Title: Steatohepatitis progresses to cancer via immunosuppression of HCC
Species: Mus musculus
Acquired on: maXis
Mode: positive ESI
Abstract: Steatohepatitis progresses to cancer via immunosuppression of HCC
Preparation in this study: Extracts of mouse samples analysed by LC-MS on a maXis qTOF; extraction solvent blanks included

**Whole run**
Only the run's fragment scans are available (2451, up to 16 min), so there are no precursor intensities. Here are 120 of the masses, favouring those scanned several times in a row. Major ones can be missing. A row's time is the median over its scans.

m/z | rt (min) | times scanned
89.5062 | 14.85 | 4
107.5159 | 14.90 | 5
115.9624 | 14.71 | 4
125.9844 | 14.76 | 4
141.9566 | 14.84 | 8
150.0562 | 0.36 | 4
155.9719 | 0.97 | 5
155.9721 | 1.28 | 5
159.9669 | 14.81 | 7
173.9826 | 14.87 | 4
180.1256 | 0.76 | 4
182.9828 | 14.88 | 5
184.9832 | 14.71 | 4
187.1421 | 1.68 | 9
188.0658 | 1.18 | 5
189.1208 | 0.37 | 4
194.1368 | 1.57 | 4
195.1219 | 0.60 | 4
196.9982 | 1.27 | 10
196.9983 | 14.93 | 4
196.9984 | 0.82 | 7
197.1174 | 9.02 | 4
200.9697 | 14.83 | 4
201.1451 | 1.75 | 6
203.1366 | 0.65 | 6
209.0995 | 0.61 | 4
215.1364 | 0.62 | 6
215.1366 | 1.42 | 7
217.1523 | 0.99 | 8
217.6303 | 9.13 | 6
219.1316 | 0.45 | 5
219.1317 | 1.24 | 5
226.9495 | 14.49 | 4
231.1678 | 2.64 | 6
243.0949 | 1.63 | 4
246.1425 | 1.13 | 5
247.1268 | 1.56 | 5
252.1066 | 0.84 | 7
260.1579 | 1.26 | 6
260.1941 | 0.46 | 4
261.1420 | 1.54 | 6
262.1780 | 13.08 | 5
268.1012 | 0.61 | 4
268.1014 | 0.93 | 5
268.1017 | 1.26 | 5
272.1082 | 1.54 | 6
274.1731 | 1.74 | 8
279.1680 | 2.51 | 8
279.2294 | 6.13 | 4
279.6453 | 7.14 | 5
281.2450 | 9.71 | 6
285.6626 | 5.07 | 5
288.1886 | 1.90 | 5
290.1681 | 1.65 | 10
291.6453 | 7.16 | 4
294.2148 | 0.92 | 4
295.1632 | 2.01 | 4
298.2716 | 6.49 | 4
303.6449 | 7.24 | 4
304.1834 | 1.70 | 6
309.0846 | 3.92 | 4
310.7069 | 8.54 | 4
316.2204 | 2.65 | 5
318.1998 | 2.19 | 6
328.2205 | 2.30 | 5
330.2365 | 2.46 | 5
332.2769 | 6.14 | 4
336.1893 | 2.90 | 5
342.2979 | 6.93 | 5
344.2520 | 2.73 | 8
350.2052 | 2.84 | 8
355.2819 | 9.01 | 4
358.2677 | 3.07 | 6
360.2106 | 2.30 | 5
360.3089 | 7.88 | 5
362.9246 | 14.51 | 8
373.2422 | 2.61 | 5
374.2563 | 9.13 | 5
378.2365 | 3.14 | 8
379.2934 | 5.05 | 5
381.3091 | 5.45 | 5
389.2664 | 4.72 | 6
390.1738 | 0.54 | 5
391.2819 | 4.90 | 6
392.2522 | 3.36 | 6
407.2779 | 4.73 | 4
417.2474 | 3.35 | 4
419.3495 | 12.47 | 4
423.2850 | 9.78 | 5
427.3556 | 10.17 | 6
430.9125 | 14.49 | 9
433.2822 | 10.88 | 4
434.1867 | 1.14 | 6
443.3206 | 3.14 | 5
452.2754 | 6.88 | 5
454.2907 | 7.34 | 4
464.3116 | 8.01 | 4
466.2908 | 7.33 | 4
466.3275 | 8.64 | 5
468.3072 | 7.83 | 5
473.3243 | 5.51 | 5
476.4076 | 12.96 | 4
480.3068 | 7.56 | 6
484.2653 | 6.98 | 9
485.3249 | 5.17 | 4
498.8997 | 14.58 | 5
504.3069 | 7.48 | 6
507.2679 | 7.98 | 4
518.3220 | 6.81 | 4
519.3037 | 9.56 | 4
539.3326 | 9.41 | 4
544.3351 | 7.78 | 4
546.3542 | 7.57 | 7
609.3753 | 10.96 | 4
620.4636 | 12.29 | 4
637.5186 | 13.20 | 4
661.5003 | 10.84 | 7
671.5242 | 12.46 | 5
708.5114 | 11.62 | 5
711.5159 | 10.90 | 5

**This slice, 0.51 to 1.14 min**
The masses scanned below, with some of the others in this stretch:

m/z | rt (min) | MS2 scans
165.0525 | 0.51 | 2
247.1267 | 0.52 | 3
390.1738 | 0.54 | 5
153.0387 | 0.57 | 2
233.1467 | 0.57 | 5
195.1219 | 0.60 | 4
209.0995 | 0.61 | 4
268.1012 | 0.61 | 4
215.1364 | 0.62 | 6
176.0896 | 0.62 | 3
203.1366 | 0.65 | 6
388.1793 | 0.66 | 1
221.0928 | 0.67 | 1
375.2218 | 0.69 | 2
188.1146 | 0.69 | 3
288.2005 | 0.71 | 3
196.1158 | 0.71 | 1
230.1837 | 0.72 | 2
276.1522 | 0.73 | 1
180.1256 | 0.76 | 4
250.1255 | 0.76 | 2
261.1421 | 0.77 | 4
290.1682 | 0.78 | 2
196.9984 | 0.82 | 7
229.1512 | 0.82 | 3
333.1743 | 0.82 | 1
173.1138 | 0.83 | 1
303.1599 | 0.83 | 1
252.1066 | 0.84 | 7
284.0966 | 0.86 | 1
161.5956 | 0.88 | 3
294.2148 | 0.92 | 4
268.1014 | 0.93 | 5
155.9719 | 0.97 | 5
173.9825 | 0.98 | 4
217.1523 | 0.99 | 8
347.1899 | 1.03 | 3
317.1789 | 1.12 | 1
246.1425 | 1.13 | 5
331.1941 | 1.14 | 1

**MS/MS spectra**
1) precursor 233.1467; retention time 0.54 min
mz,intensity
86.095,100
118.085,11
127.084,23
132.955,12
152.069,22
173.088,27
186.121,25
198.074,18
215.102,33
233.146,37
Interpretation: Best ion formula, uncertain: C10H21N2O4+. A better scan would help confirm this.

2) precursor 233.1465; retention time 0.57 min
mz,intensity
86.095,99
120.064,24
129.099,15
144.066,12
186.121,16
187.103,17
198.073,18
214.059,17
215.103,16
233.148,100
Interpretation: Fragments with one fitting formula: 120.064 C4H10NO3+, 86.095 C5H12N+.

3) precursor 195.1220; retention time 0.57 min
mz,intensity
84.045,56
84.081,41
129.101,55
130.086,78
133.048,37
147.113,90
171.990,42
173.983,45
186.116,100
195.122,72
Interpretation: Fragments with one fitting formula: 84.081 C5H10N+, 84.045 C4H6NO+.

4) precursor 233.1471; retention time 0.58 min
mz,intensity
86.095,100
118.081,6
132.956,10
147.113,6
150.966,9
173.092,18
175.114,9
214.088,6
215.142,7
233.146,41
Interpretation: C10H21N2O4+; most likely C10H20N2O4 as [M+H]+. No structure assigned. Confidence 0.76. Likely class: Carboxylic acids and derivatives. A better scan would help confirm this.
Peaks:
m/z 173.092 C7H13N2O3+ (loss of C3H8O)
m/z 147.113 C6H15N2O2+ (loss of C4H6O2)
m/z 86.095 C5H12N+ (loss of C5H9NO4)

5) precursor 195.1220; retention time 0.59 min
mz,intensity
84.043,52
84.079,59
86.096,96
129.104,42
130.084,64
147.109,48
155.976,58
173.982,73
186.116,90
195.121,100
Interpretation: Fragments with one fitting formula: 86.096 C5H12N+, 84.079 C5H10N+.

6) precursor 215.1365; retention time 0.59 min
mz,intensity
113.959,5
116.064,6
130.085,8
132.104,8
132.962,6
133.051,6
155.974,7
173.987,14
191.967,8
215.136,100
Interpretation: No annotation.

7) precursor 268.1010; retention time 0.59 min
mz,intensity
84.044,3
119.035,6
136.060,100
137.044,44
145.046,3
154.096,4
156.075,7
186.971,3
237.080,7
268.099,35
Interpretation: C10H14N5O4+; most likely C10H13N5O4 as [M+H]+. No structure assigned. A better scan would help confirm this. Confidence 0.81.
Peaks:
m/z 156.075 C6H10N3O2+ (loss of C4H4N2O2)
m/z 136.060 C4H10NO4+ (loss of C6H4N4)
Possible structures for C10H13N5O4 [M+H]+ (probability):
Adenosine, Nc1ncnc2c1ncn2C1OC(CO)C(O)C1O, p=29%
2-(6-aminopurin-9-yl)-5-methoxyoxolane-3,4-diol, COC1OC(n2cnc3c(N)ncnc32)C(O)C1O, p=5%
2-(hydroxymethyl)-5-(2-imino-1H-purin-9-yl)oxolane-3,4-diol, N=c1nc2c(c[nH]1)ncn2C1OC(CO)C(O)C1O, p=3%
2-(6-aminopurin-9-yl)oxane-3,4,5-triol, Nc1ncnc2c1ncn2C1OCC(O)C(O)C1O, p=3%
Nc1nncc2c1ncn2C1OC(CO)C(O)C1O, p=3%
other, p=57%

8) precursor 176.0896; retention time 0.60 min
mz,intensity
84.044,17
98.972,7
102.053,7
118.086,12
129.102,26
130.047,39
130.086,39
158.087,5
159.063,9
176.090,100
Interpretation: Neutral losses: NH3 to 159.063, C2H6O to 130.047. Fragments with one fitting formula: 118.086 C5H12NO2+, 102.053 C4H8NO2+.

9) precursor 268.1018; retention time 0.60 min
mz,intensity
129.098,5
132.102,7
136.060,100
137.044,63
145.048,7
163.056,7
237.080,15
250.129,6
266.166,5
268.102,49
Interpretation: [M+H]+ of C10H13N5O4; best candidate, uncertain: Adenosine, Nc1ncnc2c1ncn2C1OC(CO)C(O)C1O. A better scan would help confirm this. Confidence 0.55.
Possible structures for C10H13N5O4 [M+H]+ (probability):
Adenosine, Nc1ncnc2c1ncn2C1OC(CO)C(O)C1O, p=55%
other, p=45%

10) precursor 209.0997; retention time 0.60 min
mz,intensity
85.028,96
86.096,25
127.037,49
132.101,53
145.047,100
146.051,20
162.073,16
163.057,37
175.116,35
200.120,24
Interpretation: Neutral losses: C2H6O to 163.057. Fragments with one fitting formula: 86.096 C5H12N+.

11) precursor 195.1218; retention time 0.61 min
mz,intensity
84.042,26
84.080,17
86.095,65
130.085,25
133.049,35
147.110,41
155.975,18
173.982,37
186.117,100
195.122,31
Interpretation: Fragments with one fitting formula: 86.095 C5H12N+, 84.080 C5H10N+.

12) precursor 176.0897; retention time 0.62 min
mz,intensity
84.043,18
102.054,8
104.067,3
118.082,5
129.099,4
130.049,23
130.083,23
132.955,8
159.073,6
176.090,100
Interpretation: Composition C7H14NO4+; not identified further. A better scan would help confirm this.

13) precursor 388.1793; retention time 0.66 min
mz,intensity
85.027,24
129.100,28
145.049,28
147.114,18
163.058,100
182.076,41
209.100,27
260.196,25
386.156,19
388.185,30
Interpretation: Best ion formula, uncertain: C14H30NO11+. A better scan would help confirm this. Confidence 0.89.
Peaks:
m/z 388.185 C14H30NO11+ (precursor)
m/z 209.100 C8H17O6+ (loss of C6H13NO5)
m/z 163.058 C6H11O5+
m/z 145.049 C6H9O4+
m/z 85.027 C4H5O2+
Possible structures for C14H26O11 [M+NH4]+ (probability):
CCOC1OC(CO)C(O)C(O)C1OC1OC(CO)C(O)C(O)C1O, p=10%
CCOC1OC(COC2OC(CO)C(O)C(O)C2O)C(O)C(O)C1O, p=8%
Cellulose, microcrystalline, COC1OC(CO)C(OC2OC(CO)C(OC)C(O)C2O)C(O)C1O, p=5%
other, p=77%

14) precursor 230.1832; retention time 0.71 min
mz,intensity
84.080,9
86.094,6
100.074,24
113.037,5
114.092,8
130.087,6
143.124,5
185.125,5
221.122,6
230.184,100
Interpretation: Neutral losses: C2H7N to 185.125. Fragments with one fitting formula: 84.080 C5H10N+.

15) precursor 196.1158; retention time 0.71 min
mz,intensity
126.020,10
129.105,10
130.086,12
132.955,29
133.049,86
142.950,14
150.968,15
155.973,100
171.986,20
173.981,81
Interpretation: Best ion formula, uncertain: C7H18NO5+. A better scan would help confirm this. Some main peaks are unassigned, so the spectrum may be mixed.

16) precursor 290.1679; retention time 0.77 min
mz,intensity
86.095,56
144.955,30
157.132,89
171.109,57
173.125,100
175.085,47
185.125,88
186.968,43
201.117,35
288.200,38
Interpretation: Best ion formula, uncertain: C12H24N3O5+. A better scan would help confirm this.

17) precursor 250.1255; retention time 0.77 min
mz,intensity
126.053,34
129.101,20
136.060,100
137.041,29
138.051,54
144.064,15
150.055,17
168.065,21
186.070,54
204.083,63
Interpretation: [M+H]+ of C10H19NO6; best candidate, uncertain: CCOC1OC(CO)C(O)C(O)C1NC(C)=O. Confidence 0.52. Likely class: Organooxygen compounds. A better scan would help confirm this.
Peaks:
m/z 168.065 C8H10NO3+
m/z 150.055 C8H8NO2+
m/z 144.064 C6H10NO3+ (loss of C4H10O3)
m/z 136.060 C4H10NO4+ (loss of C6H10O2)
m/z 126.053 C6H8NO2+
Possible structures for C10H19NO6 [M+H]+ (probability):
CCOC1OC(CO)C(O)C(O)C1NC(C)=O, p=52%
other, p=48%

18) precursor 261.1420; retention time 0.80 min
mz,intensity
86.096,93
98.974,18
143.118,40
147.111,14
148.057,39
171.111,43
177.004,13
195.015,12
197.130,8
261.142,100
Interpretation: C11H21N2O5+; most likely C11H20N2O5 as [M+H]+. No structure assigned. Confidence 0.78. Likely class: Carboxylic acids and derivatives. A better scan would help confirm this.
Peaks:
m/z 261.142 C11H21N2O5+ (precursor)
m/z 197.130 C10H17N2O2+ (loss of CH2O2 + H2O)
m/z 171.111 C8H15N2O2+ (loss of C3H6O3)
m/z 147.111 C6H15N2O2+ (loss of C5H6O3)
m/z 143.118 C7H15N2O+ (loss of C4H6O4)
m/z 86.096 C5H12N+ (loss of C6H9NO5)

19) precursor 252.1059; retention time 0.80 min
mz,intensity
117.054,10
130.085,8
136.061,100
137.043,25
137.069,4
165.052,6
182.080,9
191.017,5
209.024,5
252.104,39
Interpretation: Fragments with one fitting formula: 117.054 C5H9O3+. Formula candidates: C9H18NO7+, score 0.13.

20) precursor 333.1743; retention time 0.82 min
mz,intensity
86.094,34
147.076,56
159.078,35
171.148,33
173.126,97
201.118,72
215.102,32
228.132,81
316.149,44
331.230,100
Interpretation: Neutral losses: NH3 to 316.149.

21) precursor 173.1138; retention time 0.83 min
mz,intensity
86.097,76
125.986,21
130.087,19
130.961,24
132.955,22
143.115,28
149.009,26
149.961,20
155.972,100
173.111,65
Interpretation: Unassigned.

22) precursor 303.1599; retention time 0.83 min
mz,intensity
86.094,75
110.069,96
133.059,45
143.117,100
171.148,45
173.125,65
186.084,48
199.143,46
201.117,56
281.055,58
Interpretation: No confident match or formula.

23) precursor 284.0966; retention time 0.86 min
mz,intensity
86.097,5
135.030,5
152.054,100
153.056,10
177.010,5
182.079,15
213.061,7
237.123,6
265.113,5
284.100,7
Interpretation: C10H14N5O5+; most likely C10H13N5O5 as [M+H]+. No structure assigned. A better scan would help confirm this. Confidence 0.72.
Peaks:
m/z 284.100 C10H14N5O5+ (precursor)
m/z 213.061 C7H9N4O4+ (loss of C3H5NO)

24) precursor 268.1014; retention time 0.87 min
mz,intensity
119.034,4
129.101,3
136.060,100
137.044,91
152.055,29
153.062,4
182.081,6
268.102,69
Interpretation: Likely Adenosine, Nc1ncnc2c1ncn2C1OC(CO)C(O)C1O (C10H13N5O4, [M+H]+). Confidence 0.85. Likely class: Purine nucleosides.
Possible structures for C10H13N5O4 [M+H]+ (probability):
Adenosine, Nc1ncnc2c1ncn2C1OC(CO)C(O)C1O, p=85%
other, p=15%

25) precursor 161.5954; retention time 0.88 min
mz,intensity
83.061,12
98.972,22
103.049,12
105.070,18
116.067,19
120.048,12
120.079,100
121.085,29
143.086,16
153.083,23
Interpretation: Unknown.

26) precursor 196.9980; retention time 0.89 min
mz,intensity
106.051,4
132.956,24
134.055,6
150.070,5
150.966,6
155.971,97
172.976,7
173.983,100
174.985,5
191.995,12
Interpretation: Likely inorganic or metal-containing ion. Confidence 0.80.

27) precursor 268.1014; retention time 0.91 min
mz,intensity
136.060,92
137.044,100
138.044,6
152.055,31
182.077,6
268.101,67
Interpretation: Likely Adenosine, Nc1ncnc2c1ncn2C1OC(CO)C(O)C1O (C10H13N5O4, [M+H]+). Confidence 0.85. Likely class: Purine nucleosides.
Peaks:
m/z 268.101 C10H14N5O4+ (precursor)
m/z 152.055 C5H6N5O+ (loss of C5H8O3)
m/z 136.060 C4H10NO4+ (loss of C6H4N4)
Possible structures for C10H13N5O4 [M+H]+ (probability):
Adenosine, Nc1ncnc2c1ncn2C1OC(CO)C(O)C1O, p=85%
other, p=15%

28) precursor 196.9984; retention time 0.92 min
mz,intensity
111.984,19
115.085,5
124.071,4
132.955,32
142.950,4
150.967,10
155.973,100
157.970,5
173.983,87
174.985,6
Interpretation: Likely inorganic or metal-containing ion. Confidence 0.80.

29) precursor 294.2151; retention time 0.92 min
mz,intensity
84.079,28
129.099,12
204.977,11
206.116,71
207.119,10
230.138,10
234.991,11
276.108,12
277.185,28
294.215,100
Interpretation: Best ion formula, uncertain: C16H28N3O2+. A better scan would help confirm this.

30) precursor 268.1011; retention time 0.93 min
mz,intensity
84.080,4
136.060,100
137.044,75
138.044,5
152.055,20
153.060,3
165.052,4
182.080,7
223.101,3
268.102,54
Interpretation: Likely Adenosine, Nc1ncnc2c1ncn2C1OC(CO)C(O)C1O (C10H13N5O4, [M+H]+). Confidence 0.77.
Peaks:
m/z 268.102 C10H14N5O4+ (precursor)
m/z 152.055 C5H6N5O+ (loss of C5H8O3)
m/z 137.044 C5H5N4O+ (loss of C5H9NO3)
m/z 136.060 C4H10NO4+ (loss of C6H4N4)
m/z 84.080 C5H10N+ (loss of C5H4N4O4)
Possible structures for C10H13N5O4 [M+H]+ (probability):
Adenosine, Nc1ncnc2c1ncn2C1OC(CO)C(O)C1O, p=77%
other, p=23%

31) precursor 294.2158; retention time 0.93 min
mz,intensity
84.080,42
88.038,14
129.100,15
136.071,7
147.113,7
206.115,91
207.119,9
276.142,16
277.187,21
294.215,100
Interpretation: Best ion formula, uncertain: C16H28N3O2+. A better scan would help confirm this.

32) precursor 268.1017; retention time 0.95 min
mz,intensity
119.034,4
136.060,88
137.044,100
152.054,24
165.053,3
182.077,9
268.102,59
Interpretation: Likely Adenosine, Nc1ncnc2c1ncn2C1OC(CO)C(O)C1O (C10H13N5O4, [M+H]+). Confidence 0.85. Likely class: Purine nucleosides.
Peaks:
m/z 268.102 C10H14N5O4+ (precursor)
m/z 137.044 C5H5N4O+ (loss of C5H9NO3)
m/z 136.060 C4H10NO4+ (loss of C6H4N4)
Possible structures for C10H13N5O4 [M+H]+ (probability):
Adenosine, Nc1ncnc2c1ncn2C1OC(CO)C(O)C1O, p=85%
other, p=15%

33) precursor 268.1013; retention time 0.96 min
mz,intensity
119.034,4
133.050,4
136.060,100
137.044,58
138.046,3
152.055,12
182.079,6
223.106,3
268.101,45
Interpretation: Likely Adenosine, Nc1ncnc2c1ncn2C1OC(CO)C(O)C1O (C10H13N5O4, [M+H]+). Confidence 0.85. Likely class: Purine nucleosides.
Peaks:
m/z 268.101 C10H14N5O4+ (precursor)
m/z 152.055 C5H6N5O+ (loss of C5H8O3)
m/z 137.044 C5H5N4O+ (loss of C5H9NO3)
Possible structures for C10H13N5O4 [M+H]+ (probability):
Adenosine, Nc1ncnc2c1ncn2C1OC(CO)C(O)C1O, p=85%
other, p=15%

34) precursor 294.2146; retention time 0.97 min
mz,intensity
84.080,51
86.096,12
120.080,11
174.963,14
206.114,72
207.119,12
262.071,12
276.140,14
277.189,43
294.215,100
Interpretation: Best ion formula, uncertain: C16H28N3O2+. A better scan would help confirm this.

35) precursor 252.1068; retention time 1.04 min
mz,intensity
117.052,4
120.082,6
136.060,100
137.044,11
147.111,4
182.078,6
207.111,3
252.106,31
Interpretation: C10H14N5O3+; most likely C10H13N5O3 as [M+H]+. No structure assigned. Confidence 0.96.
Peaks:
m/z 252.106 C10H14N5O3+ (precursor)
m/z 137.044 C5H5N4O+ (loss of C5H9NO2)
m/z 136.060 C5H6N5+ (loss of C5H8O3)
m/z 120.082 C8H10N+ (loss of C2H4N4O3)

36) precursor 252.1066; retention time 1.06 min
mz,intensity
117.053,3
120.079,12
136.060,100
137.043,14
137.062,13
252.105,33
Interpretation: C10H14N5O3+; most likely C10H13N5O3 as [M+H]+. No structure assigned. A better scan would help confirm this. Confidence 0.85.

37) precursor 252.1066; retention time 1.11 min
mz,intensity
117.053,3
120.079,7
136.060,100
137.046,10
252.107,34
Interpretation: [M+H]+ of C10H13N5O3; best candidate, uncertain: Deoxyadenosine, Nc1ncnc2c1ncn2C1CC(O)C(CO)O1. Confidence 0.55.
Peaks:
m/z 252.107 C10H14N5O3+ (precursor)
m/z 137.046 C5H5N4O+ (loss of C5H9NO2)
m/z 120.079 C8H10N+ (loss of C2H4N4O3)
Possible structures for C10H13N5O3 [M+H]+ (probability):
Deoxyadenosine, Nc1ncnc2c1ncn2C1CC(O)C(CO)O1, p=55%
5'-deoxyadenosine, CC1OC(n2cnc3c(N)ncnc32)C(O)C1O, p=5%
other, p=40%

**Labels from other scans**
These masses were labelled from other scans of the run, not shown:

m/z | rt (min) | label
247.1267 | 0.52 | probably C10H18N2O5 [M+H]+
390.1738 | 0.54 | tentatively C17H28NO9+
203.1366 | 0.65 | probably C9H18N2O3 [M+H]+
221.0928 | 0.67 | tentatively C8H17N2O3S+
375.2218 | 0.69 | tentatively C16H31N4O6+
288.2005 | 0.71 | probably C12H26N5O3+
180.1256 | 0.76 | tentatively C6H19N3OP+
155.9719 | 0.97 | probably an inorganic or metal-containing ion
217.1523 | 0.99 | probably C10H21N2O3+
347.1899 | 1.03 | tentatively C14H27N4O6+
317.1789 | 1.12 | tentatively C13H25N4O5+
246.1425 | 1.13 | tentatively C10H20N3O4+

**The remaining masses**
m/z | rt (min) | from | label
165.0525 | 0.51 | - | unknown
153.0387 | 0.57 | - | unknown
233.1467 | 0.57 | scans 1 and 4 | probably C10H20N2O4 [M+H]+
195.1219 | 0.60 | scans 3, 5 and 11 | unknown
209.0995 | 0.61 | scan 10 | unknown
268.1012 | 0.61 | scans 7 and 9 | tentatively Adenosine, C10H13N5O4 [M+H]+
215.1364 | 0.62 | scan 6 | unknown
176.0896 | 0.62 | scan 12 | probably C7H14NO4+
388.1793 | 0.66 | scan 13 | tentatively C14H30NO11+
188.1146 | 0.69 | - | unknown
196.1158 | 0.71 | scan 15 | tentatively C7H18NO5+ (the spectrum may be mixed)
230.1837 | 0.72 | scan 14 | unknown
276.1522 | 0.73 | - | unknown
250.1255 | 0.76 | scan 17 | tentatively CCOC1OC(CO)C(O)C(O)C1NC(C)=O, C10H19NO6 [M+H]+
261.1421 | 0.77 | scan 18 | probably C11H20N2O5 [M+H]+
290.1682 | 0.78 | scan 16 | tentatively C12H24N3O5+
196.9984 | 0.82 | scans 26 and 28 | probably an inorganic or metal-containing ion
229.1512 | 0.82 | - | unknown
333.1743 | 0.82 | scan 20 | unknown
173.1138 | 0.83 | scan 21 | unknown
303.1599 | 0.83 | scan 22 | unknown
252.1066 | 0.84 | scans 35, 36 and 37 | tentatively Deoxyadenosine, C10H13N5O3 [M+H]+
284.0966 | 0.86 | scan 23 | probably C10H13N5O5 [M+H]+
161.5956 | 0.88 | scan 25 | unknown
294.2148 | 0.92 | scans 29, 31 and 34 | tentatively C16H28N3O2+
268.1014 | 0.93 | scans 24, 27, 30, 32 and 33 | likely Adenosine, C10H13N5O4 [M+H]+
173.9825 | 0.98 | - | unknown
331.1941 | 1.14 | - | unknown